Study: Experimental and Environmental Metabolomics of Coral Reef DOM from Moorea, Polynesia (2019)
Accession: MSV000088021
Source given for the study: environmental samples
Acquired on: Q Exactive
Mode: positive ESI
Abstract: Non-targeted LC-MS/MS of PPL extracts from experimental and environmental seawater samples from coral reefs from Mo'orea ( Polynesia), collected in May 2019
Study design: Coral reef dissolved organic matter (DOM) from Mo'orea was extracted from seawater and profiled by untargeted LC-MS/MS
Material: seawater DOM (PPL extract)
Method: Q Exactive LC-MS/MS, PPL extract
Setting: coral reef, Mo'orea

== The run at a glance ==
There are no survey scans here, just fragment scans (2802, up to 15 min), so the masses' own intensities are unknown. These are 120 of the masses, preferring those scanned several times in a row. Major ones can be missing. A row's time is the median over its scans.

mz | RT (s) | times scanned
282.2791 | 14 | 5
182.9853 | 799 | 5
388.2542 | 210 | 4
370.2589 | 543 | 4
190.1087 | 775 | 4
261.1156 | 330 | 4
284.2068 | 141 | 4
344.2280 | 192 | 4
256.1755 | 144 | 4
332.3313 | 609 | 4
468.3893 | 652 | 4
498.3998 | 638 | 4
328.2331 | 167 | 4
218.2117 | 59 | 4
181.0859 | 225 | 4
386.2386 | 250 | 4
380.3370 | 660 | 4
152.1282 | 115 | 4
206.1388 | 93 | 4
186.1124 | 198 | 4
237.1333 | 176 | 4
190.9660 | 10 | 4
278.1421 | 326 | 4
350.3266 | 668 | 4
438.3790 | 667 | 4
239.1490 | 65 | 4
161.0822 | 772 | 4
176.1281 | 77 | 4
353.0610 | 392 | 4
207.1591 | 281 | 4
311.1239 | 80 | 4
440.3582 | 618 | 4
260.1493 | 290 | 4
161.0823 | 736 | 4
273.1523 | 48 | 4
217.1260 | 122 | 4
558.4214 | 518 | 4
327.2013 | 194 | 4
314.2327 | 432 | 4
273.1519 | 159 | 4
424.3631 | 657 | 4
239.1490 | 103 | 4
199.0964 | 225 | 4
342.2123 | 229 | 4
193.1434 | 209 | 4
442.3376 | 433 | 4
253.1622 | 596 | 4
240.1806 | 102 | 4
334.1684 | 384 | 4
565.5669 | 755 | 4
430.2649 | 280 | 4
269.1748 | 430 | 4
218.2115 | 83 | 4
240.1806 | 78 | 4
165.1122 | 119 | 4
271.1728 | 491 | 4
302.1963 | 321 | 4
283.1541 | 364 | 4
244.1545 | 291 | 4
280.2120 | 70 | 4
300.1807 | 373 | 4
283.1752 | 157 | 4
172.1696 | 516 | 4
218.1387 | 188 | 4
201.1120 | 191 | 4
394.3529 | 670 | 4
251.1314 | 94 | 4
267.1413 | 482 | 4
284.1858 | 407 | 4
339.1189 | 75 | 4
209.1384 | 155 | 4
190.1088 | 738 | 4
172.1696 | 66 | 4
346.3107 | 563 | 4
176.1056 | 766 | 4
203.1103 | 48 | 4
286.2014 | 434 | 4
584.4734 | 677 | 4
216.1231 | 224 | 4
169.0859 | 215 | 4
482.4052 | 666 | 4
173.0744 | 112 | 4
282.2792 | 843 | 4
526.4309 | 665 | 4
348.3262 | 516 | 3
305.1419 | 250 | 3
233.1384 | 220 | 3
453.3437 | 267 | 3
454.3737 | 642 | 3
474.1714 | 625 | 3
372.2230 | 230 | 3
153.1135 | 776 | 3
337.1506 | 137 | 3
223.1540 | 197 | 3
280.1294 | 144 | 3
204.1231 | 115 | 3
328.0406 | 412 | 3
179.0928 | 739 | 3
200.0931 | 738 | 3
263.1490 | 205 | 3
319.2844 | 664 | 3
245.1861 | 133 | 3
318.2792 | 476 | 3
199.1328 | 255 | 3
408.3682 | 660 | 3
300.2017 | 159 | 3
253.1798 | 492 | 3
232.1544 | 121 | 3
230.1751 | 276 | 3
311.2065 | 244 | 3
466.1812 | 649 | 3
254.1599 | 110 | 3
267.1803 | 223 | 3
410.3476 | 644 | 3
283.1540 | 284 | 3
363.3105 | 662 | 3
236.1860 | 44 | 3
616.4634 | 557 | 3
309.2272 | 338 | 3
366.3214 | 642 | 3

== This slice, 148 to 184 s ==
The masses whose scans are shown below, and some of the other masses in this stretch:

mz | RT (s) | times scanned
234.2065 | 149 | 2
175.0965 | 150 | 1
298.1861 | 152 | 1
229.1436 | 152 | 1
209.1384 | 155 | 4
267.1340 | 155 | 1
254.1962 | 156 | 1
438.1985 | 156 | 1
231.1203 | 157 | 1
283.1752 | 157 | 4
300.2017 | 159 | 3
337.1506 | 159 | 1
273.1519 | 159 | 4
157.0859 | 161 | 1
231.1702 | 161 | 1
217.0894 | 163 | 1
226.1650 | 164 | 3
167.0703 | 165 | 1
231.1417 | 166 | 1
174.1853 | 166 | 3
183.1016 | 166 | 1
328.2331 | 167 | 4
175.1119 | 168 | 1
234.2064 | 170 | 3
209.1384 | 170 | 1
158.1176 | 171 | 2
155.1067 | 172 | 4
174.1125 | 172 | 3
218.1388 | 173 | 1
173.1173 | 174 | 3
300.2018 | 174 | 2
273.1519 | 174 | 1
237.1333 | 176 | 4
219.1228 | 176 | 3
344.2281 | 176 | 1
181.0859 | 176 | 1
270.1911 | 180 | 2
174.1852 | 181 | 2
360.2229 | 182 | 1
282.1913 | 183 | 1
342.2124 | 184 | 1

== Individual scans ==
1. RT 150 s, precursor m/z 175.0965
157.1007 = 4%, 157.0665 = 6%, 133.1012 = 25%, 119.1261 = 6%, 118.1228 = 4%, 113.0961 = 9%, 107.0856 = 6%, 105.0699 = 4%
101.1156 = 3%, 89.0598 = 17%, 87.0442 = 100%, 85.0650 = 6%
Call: Ion C8H15O4+, likely [M+H]+ of C8H14O4; structure open.
Peak formulas, by exact mass: 113.0961 = C7H13O+ loss of CH2O3 | 89.0598 = C4H9O2+ loss of C4H6O2 | 87.0442 = C4H7O2+ loss of C4H8O2 | 85.0650 = C5H9O+ loss of C3H6O3

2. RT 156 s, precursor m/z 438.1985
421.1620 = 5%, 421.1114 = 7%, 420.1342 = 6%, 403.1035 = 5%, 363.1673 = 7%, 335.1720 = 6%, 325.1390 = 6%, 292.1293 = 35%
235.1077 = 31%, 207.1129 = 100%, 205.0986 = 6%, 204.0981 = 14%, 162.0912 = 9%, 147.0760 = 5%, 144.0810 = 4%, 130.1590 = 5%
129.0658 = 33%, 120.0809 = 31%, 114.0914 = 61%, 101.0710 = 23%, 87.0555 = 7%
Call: Ion C19H28N5O7+, likely [M+H]+ of C19H27N5O7; structure open. Likely class: Polypeptides.
Possible structures for C19H27N5O7 [M+H]+ (probability): CC(NC(=O)CNC(=O)C(Cc1ccccc1)NC(=O)C(N)CO)C(=O)NCC(=O)O (in silico): 16% | none of these: 84%
Peak formulas, by exact mass: 363.1673 = C17H23N4O5+ loss of C2H5NO2 | 335.1720 = C16H23N4O4+ loss of C3H5NO3 | 325.1390 = C15H21N2O6+ loss of C4H7N3O | 292.1293 = C14H18N3O4+ loss of C5H10N2O3 | 235.1077 = C12H15N2O3+ | 207.1129 = C11H15N2O2+ | 204.0981 = C7H14N3O4+ | 162.0912 = C10H12NO+ | 147.0760 = C5H11N2O3+ | 130.1590 = C8H20N+ | 129.0658 = C5H9N2O2+ | 120.0809 = C8H10N+ | 114.0914 = C6H12NO+ | 101.0710 = C4H9N2O+ | 87.0555 = C3H7N2O+

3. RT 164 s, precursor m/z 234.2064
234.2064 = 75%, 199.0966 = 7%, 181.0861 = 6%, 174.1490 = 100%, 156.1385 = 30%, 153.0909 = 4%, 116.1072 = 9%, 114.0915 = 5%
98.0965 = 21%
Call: The ion is C12H28NO3+. Likely class: Organooxygen compounds.
Peak formulas, by exact mass: 234.2064 = C12H28NO3+ (precursor) | 174.1490 = C9H20NO2+ loss of C3H8O | 156.1385 = C9H18NO+ | 116.1072 = C6H14NO+ loss of C6H14O2 | 114.0915 = C6H12NO+ | 98.0965 = C6H12N+

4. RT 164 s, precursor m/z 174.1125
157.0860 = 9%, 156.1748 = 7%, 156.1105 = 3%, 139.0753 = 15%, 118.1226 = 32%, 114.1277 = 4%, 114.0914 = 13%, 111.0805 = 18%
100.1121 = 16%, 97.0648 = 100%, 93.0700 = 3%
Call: The ion is C8H16NO3+.
Peak formulas, by exact mass: 157.0860 = C8H13O3+ loss of NH3 | 139.0753 = C8H11O2+ loss of H2O + NH3 | 111.0805 = C7H11O+ loss of CH5NO2 | 97.0648 = C6H9O+ loss of C2H7NO2

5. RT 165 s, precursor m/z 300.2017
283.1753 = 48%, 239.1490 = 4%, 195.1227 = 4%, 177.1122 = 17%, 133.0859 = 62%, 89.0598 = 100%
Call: Best structure, with high confidence: Hexaethylene glycol, OCCOCCOCCOCCOCCOCCO (C12H26O7, [M+NH4]+). Likely class: Organooxygen compounds.
Possible structures for C12H26O7 [M+NH4]+ (probability): Hexaethylene glycol, OCCOCCOCCOCCOCCOCCO: 95% | none of these: 5%
Peak formulas, by exact mass: 283.1753 = C12H27O7+ loss of NH3 | 133.0859 = C6H13O3+ (piece *CCOCCOCCO) | 89.0598 = C4H9O2+ (piece *CCOCCO)

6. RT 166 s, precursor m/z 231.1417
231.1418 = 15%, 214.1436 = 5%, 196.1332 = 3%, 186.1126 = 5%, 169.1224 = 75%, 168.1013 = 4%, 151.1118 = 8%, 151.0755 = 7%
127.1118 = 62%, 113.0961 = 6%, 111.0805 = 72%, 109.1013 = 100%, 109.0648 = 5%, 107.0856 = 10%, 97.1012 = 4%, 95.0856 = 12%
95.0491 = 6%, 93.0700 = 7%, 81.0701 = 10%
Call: The ion is C12H23O2S+.
Peak formulas, by exact mass: 231.1418 = C12H23O2S+ (precursor) | 169.1224 = C10H17O2+ loss of C2H6S | 151.1118 = C10H15O+ | 127.1118 = C8H15O+ loss of C4H8OS | 113.0961 = C7H13O+ loss of C5H10OS | 111.0805 = C7H11O+ loss of C5H12OS | 109.1013 = C8H13+ loss of C4H10O2S | 109.0648 = C7H9O+ | 107.0856 = C8H11+ | 95.0856 = C7H11+ loss of C5H12O2S | 95.0491 = C6H7O+ | 93.0700 = C7H9+ | 81.0701 = C6H9+ loss of C6H14O2S

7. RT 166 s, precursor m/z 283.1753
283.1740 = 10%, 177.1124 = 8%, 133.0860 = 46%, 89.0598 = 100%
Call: Appears at about the same time as scan 5, and the two masses fit one molecule, C12H26O7, as [M+NH4]+ there and [M+H]+ here. Neutral formula C12H26O7 ([M+H]+); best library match Hexaethylene glycol, SMILES OCCOCCOCCOCCOCCOCCO. Belongs to Organic oxygen compounds > Organooxygen compounds.
Peak formulas, by exact mass: 283.1740 = C12H27O7+ (precursor) | 177.1124 = C8H17O4+ (piece *CCOCCOCCOCCO) | 133.0860 = C6H13O3+ (piece *CCOCCOCCO) | 89.0598 = C4H9O2+ (piece *CCOCCO)

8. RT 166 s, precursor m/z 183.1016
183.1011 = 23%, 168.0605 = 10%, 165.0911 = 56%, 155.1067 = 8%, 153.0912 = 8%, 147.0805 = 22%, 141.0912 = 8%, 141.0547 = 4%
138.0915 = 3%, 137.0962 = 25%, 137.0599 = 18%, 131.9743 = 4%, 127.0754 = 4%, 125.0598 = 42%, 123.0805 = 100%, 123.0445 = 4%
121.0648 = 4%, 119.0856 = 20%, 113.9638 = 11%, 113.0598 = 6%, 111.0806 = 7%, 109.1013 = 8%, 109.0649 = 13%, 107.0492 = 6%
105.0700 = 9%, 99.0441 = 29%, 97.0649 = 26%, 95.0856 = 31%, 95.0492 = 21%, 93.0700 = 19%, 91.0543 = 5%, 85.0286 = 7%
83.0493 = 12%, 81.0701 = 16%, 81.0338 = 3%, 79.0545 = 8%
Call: The ion is C10H15O3+.
Peak formulas, by exact mass: 183.1011 = C10H15O3+ (precursor) | 165.0911 = C10H13O2+ loss of H2O | 155.1067 = C9H15O2+ loss of CO | 153.0912 = C9H13O2+ loss of CH2O | 147.0805 = C10H11O+ loss of 2 H2O | 141.0912 = C8H13O2+ loss of C2H2O | 137.0962 = C9H13O+ loss of CH2O2 | 137.0599 = C8H9O2+ loss of C2H6O | 127.0754 = C7H11O2+ loss of C3H4O | 125.0598 = C7H9O2+ loss of C3H6O | 119.0856 = C9H11+ loss of CH2O2 + H2O | 113.0598 = C6H9O2+ loss of C4H6O | 111.0806 = C7H11O+ loss of C3H4O2 | 109.1013 = C8H13+ loss of C2H2O3 | 109.0649 = C7H9O+ loss of C3H6O2 | 107.0492 = C7H7O+ loss of C3H8O2 | 105.0700 = C8H9+ loss of C2H6O3 | 99.0441 = C5H7O2+ loss of C5H8O | 97.0649 = C6H9O+ loss of C4H6O2 | 95.0856 = C7H11+ loss of C3H4O3 | 95.0492 = C6H7O+ loss of C4H8O2 | 93.0700 = C7H9+ loss of C3H6O3 | 91.0543 = C7H7+ loss of C3H8O3 | 85.0286 = C4H5O2+ loss of C6H10O | 83.0493 = C5H7O+ loss of C5H8O2 | 81.0701 = C6H9+ loss of C4H6O3 | 79.0545 = C6H7+ loss of C4H8O3

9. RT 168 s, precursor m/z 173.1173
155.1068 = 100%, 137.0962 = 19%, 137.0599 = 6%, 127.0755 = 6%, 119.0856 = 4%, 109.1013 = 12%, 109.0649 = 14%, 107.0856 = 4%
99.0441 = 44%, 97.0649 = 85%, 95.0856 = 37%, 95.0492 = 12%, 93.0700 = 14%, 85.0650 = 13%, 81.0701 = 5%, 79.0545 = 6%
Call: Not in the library, but it fragments like gamma-Decalactone (CCCCCCC1CCC(=O)O1) offset by +1.9793 = +O -CH2. Likely C9H16O3, observed as [M+H]+. The link is tentative.
Peak formulas, by exact mass: 155.1068 = C9H15O2+ loss of H2O | 137.0962 = C9H13O+ loss of 2 H2O | 127.0755 = C7H11O2+ loss of C2H6O | 119.0856 = C9H11+ loss of 3 H2O | 109.1013 = C8H13+ loss of CH2O2 + H2O | 109.0649 = C7H9O+ | 107.0856 = C8H11+ | 99.0441 = C5H7O2+ loss of C4H10O | 97.0649 = C6H9O+ loss of C3H8O2 | 95.0856 = C7H11+ loss of C2H6O3 | 95.0492 = C6H7O+ | 93.0700 = C7H9+ | 85.0650 = C5H9O+ loss of C4H8O2 | 81.0701 = C6H9+ loss of C3H8O3 | 79.0545 = C6H7+

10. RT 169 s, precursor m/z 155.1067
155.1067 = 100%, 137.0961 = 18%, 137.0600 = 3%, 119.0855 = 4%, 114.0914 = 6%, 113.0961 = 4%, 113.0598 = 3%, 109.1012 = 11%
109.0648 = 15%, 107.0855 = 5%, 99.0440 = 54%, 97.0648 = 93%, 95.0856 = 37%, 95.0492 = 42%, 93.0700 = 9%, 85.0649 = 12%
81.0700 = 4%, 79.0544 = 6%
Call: The ion is C9H15O2+.
Peak formulas, by exact mass: 155.1067 = C9H15O2+ (precursor) | 137.0961 = C9H13O+ loss of H2O | 109.1012 = C8H13+ loss of CH2O2 | 109.0648 = C7H9O+ loss of C2H6O | 107.0855 = C8H11+ loss of CH4O2 | 99.0440 = C5H7O2+ loss of C4H8 | 97.0648 = C6H9O+ loss of C3H6O | 95.0856 = C7H11+ loss of C2H4O2 | 95.0492 = C6H7O+ loss of C3H8O | 93.0700 = C7H9+ loss of C2H6O2 | 85.0649 = C5H9O+ loss of C4H6O | 79.0544 = C6H7+ loss of C3H8O2

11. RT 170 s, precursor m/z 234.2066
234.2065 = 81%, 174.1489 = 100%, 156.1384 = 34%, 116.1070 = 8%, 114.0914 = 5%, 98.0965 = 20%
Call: The ion is C12H28NO3+. Likely class: Organooxygen compounds.
Peak formulas, by exact mass: 234.2065 = C12H28NO3+ (precursor) | 174.1489 = C9H20NO2+ loss of C3H8O | 156.1384 = C9H18NO+ | 116.1070 = C6H14NO+ loss of C6H14O2 | 114.0914 = C6H12NO+ | 98.0965 = C6H12N+

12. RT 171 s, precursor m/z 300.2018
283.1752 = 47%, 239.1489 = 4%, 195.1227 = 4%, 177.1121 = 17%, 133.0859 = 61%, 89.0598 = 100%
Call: Best structure, with high confidence: Hexaethylene glycol, OCCOCCOCCOCCOCCOCCO (C12H26O7, [M+NH4]+). Likely class: Organooxygen compounds.
Possible structures for C12H26O7 [M+NH4]+ (probability): Hexaethylene glycol, OCCOCCOCCOCCOCCOCCO: 95% | none of these: 5%
Peak formulas, by exact mass: 283.1752 = C12H27O7+ loss of NH3 | 133.0859 = C6H13O3+ (piece *CCOCCOCCO) | 89.0598 = C4H9O2+ (piece *CCOCCO)

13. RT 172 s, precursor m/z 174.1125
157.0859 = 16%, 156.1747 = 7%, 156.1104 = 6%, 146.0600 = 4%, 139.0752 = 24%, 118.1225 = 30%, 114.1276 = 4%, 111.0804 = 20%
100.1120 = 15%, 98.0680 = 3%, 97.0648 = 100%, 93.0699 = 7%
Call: The ion is C8H16NO3+.
Peak formulas, by exact mass: 157.0859 = C8H13O3+ loss of NH3 | 139.0752 = C8H11O2+ loss of H2O + NH3 | 111.0804 = C7H11O+ loss of CH5NO2 | 97.0648 = C6H9O+ loss of C2H7NO2 | 93.0699 = C7H9+

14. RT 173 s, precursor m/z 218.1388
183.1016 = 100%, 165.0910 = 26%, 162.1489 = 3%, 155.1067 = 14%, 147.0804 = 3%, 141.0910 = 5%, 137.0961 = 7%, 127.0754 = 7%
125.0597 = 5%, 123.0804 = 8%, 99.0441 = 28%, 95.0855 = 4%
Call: Ion C10H20NO4+, likely [M+NH4]+ of C10H16O4; structure open.
Possible structures for C10H16O4 [M+NH4]+ (probability): 6,9-dioxo-decanoic acid, CC(=O)CCC(=O)CCCCC(=O)O: 22% | none of these: 78%
Peak formulas, by exact mass: 183.1016 = C10H15O3+ loss of H2O + NH3 | 165.0910 = C10H13O2+ loss of 2 H2O + NH3 | 155.1067 = C9H15O2+ loss of CH5NO2 | 141.0910 = C8H13O2+ loss of C2H7NO2 | 137.0961 = C9H13O+ | 127.0754 = C7H11O2+ loss of C3H9NO2 | 125.0597 = C7H9O2+ | 99.0441 = C5H7O2+ loss of C5H13NO2

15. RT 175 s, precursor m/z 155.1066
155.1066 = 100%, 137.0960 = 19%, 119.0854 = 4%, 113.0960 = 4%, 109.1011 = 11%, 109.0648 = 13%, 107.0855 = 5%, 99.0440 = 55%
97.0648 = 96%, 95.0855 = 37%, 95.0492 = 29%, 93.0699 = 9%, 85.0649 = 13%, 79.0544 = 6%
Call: The ion is C9H15O2+.
Peak formulas, by exact mass: 155.1066 = C9H15O2+ (precursor) | 137.0960 = C9H13O+ loss of H2O | 113.0960 = C7H13O+ loss of C2H2O | 109.1011 = C8H13+ loss of CH2O2 | 109.0648 = C7H9O+ loss of C2H6O | 107.0855 = C8H11+ loss of CH4O2 | 99.0440 = C5H7O2+ loss of C4H8 | 97.0648 = C6H9O+ loss of C3H6O | 95.0855 = C7H11+ loss of C2H4O2 | 95.0492 = C6H7O+ loss of C3H8O | 93.0699 = C7H9+ loss of C2H6O2 | 85.0649 = C5H9O+ loss of C4H6O | 79.0544 = C6H7+ loss of C3H8O2

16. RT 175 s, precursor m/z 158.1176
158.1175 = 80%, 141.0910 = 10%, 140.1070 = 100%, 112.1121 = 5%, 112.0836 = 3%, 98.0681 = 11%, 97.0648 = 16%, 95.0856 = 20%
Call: Ion C8H16NO2+, likely [M+H]+ of C8H15NO2; structure open.
Peak formulas, by exact mass: 158.1175 = C8H16NO2+ (precursor) | 141.0910 = C8H13O2+ loss of NH3 | 140.1070 = C8H14NO+ loss of H2O | 112.1121 = C7H14N+ loss of CH2O2 | 97.0648 = C6H9O+ loss of C2H7NO | 95.0856 = C7H11+ loss of CH5NO2

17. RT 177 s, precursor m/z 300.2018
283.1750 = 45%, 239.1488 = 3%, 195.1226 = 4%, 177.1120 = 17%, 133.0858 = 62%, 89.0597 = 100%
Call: Best structure, with high confidence: Hexaethylene glycol, OCCOCCOCCOCCOCCOCCO (C12H26O7, [M+NH4]+). Likely class: Organooxygen compounds.
Possible structures for C12H26O7 [M+NH4]+ (probability): Hexaethylene glycol, OCCOCCOCCOCCOCCOCCO: 95% | none of these: 5%
Peak formulas, by exact mass: 283.1750 = C12H27O7+ loss of NH3 | 133.0858 = C6H13O3+ (piece *CCOCCOCCO) | 89.0597 = C4H9O2+ (piece *CCOCCO)

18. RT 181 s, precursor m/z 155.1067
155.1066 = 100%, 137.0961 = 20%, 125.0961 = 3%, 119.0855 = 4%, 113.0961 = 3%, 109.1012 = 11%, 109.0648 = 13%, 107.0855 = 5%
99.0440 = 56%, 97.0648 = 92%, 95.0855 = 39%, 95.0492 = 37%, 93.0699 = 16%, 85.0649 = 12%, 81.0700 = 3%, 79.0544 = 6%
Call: The ion is C9H15O2+. May be an in-source fragment.
Peak formulas, by exact mass: 155.1066 = C9H15O2+ (precursor) | 137.0961 = C9H13O+ loss of H2O | 119.0855 = C9H11+ loss of 2 H2O | 109.1012 = C8H13+ loss of CH2O2 | 109.0648 = C7H9O+ loss of C2H6O | 107.0855 = C8H11+ loss of CH4O2 | 99.0440 = C5H7O2+ loss of C4H8 | 97.0648 = C6H9O+ loss of C3H6O | 95.0855 = C7H11+ loss of C2H4O2 | 95.0492 = C6H7O+ loss of C3H8O | 93.0699 = C7H9+ loss of C2H6O2 | 85.0649 = C5H9O+ loss of C4H6O | 79.0544 = C6H7+ loss of C3H8O2

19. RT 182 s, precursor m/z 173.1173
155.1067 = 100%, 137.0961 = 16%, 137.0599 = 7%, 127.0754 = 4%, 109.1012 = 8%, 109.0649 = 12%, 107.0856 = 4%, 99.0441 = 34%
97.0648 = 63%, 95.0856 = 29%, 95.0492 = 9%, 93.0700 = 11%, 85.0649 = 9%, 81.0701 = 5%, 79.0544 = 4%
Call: Level 3: related to the [M+H]+ ion of gamma-Decalactone, CCCCCCC1CCC(=O)O1, with +O -CH2 (+1.9793 Da). Ion C9H17O3+, neutral C9H16O3. The scaffold is a hypothesis.
Peak formulas, by exact mass: 155.1067 = C9H15O2+ loss of H2O | 137.0961 = C9H13O+ loss of 2 H2O | 127.0754 = C7H11O2+ loss of C2H6O | 109.1012 = C8H13+ loss of CH2O2 + H2O | 109.0649 = C7H9O+ | 107.0856 = C8H11+ | 99.0441 = C5H7O2+ loss of C4H10O | 97.0648 = C6H9O+ loss of C3H8O2 | 95.0856 = C7H11+ loss of C2H6O3 | 95.0492 = C6H7O+ | 93.0700 = C7H9+ | 85.0649 = C5H9O+ loss of C4H8O2 | 81.0701 = C6H9+ loss of C3H8O3 | 79.0544 = C6H7+

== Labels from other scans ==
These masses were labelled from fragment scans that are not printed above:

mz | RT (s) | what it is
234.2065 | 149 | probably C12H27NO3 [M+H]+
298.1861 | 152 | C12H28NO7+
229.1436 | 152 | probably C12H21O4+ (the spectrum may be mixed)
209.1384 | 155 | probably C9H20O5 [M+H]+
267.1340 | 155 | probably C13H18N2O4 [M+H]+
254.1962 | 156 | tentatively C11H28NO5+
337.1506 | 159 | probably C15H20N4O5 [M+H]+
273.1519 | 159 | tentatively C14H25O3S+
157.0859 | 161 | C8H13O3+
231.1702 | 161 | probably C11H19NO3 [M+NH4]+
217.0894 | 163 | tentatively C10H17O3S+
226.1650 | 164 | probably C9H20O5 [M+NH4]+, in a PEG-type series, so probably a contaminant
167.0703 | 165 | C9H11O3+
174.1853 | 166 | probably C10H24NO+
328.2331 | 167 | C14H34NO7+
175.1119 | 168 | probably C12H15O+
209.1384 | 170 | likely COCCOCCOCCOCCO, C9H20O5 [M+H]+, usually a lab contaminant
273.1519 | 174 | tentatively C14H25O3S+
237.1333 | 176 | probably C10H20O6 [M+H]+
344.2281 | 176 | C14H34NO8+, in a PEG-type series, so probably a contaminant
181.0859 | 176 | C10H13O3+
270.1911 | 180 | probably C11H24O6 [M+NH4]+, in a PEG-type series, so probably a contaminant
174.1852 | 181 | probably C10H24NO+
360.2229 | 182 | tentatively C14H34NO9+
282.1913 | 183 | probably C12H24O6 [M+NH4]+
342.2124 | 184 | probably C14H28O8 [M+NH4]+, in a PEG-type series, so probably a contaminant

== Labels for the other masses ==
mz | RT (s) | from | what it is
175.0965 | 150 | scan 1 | probably C8H14O4 [M+H]+
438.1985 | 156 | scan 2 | probably C19H27N5O7 [M+H]+
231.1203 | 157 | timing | probably [M+Na]+ of the molecule that gives 209.1384 (C9H20O5)
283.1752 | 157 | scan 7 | putatively Hexaethylene glycol, C12H26O7 [M+H]+, usually a lab contaminant
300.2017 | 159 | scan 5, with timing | probably [M+NH4]+ of the molecule that gives 283.1752 (putatively Hexaethylene glycol), usually a lab contaminant
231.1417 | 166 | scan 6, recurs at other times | C12H23O2S+ (perhaps background, or a peak's tail)
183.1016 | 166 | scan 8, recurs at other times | C10H15O3+ (perhaps background, or a peak's tail)
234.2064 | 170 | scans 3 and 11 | C12H28NO3+
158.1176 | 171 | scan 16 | probably C8H15NO2 [M+H]+
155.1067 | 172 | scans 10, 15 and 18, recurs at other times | C9H15O2+ (perhaps background, or a peak's tail)
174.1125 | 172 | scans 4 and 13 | C8H16NO3+
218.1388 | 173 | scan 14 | probably C10H16O4 [M+NH4]+
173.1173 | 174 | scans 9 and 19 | probably C9H16O3 [M+H]+
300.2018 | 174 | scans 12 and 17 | Hexaethylene glycol, C12H26O7 [M+NH4]+, usually a lab contaminant
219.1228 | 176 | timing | probably [M+H-H2O]+ of the molecule that gives 237.1333 (C10H20O6)

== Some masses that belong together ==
- At 155 s, 2 masses probably come from one molecule, C9H20O5: 209.1384 [M+H]+ and 231.1203 [M+Na]+.
- At 157 s, 2 masses probably come from one molecule, putatively Hexaethylene glycol (C12H26O7), usually a lab contaminant: 283.1752 [M+H]+ and 300.2017 [M+NH4]+.
- At 176 s, 2 masses probably come from one molecule, C10H20O6: 237.1333 [M+H]+ and 219.1228 [M+H-H2O]+.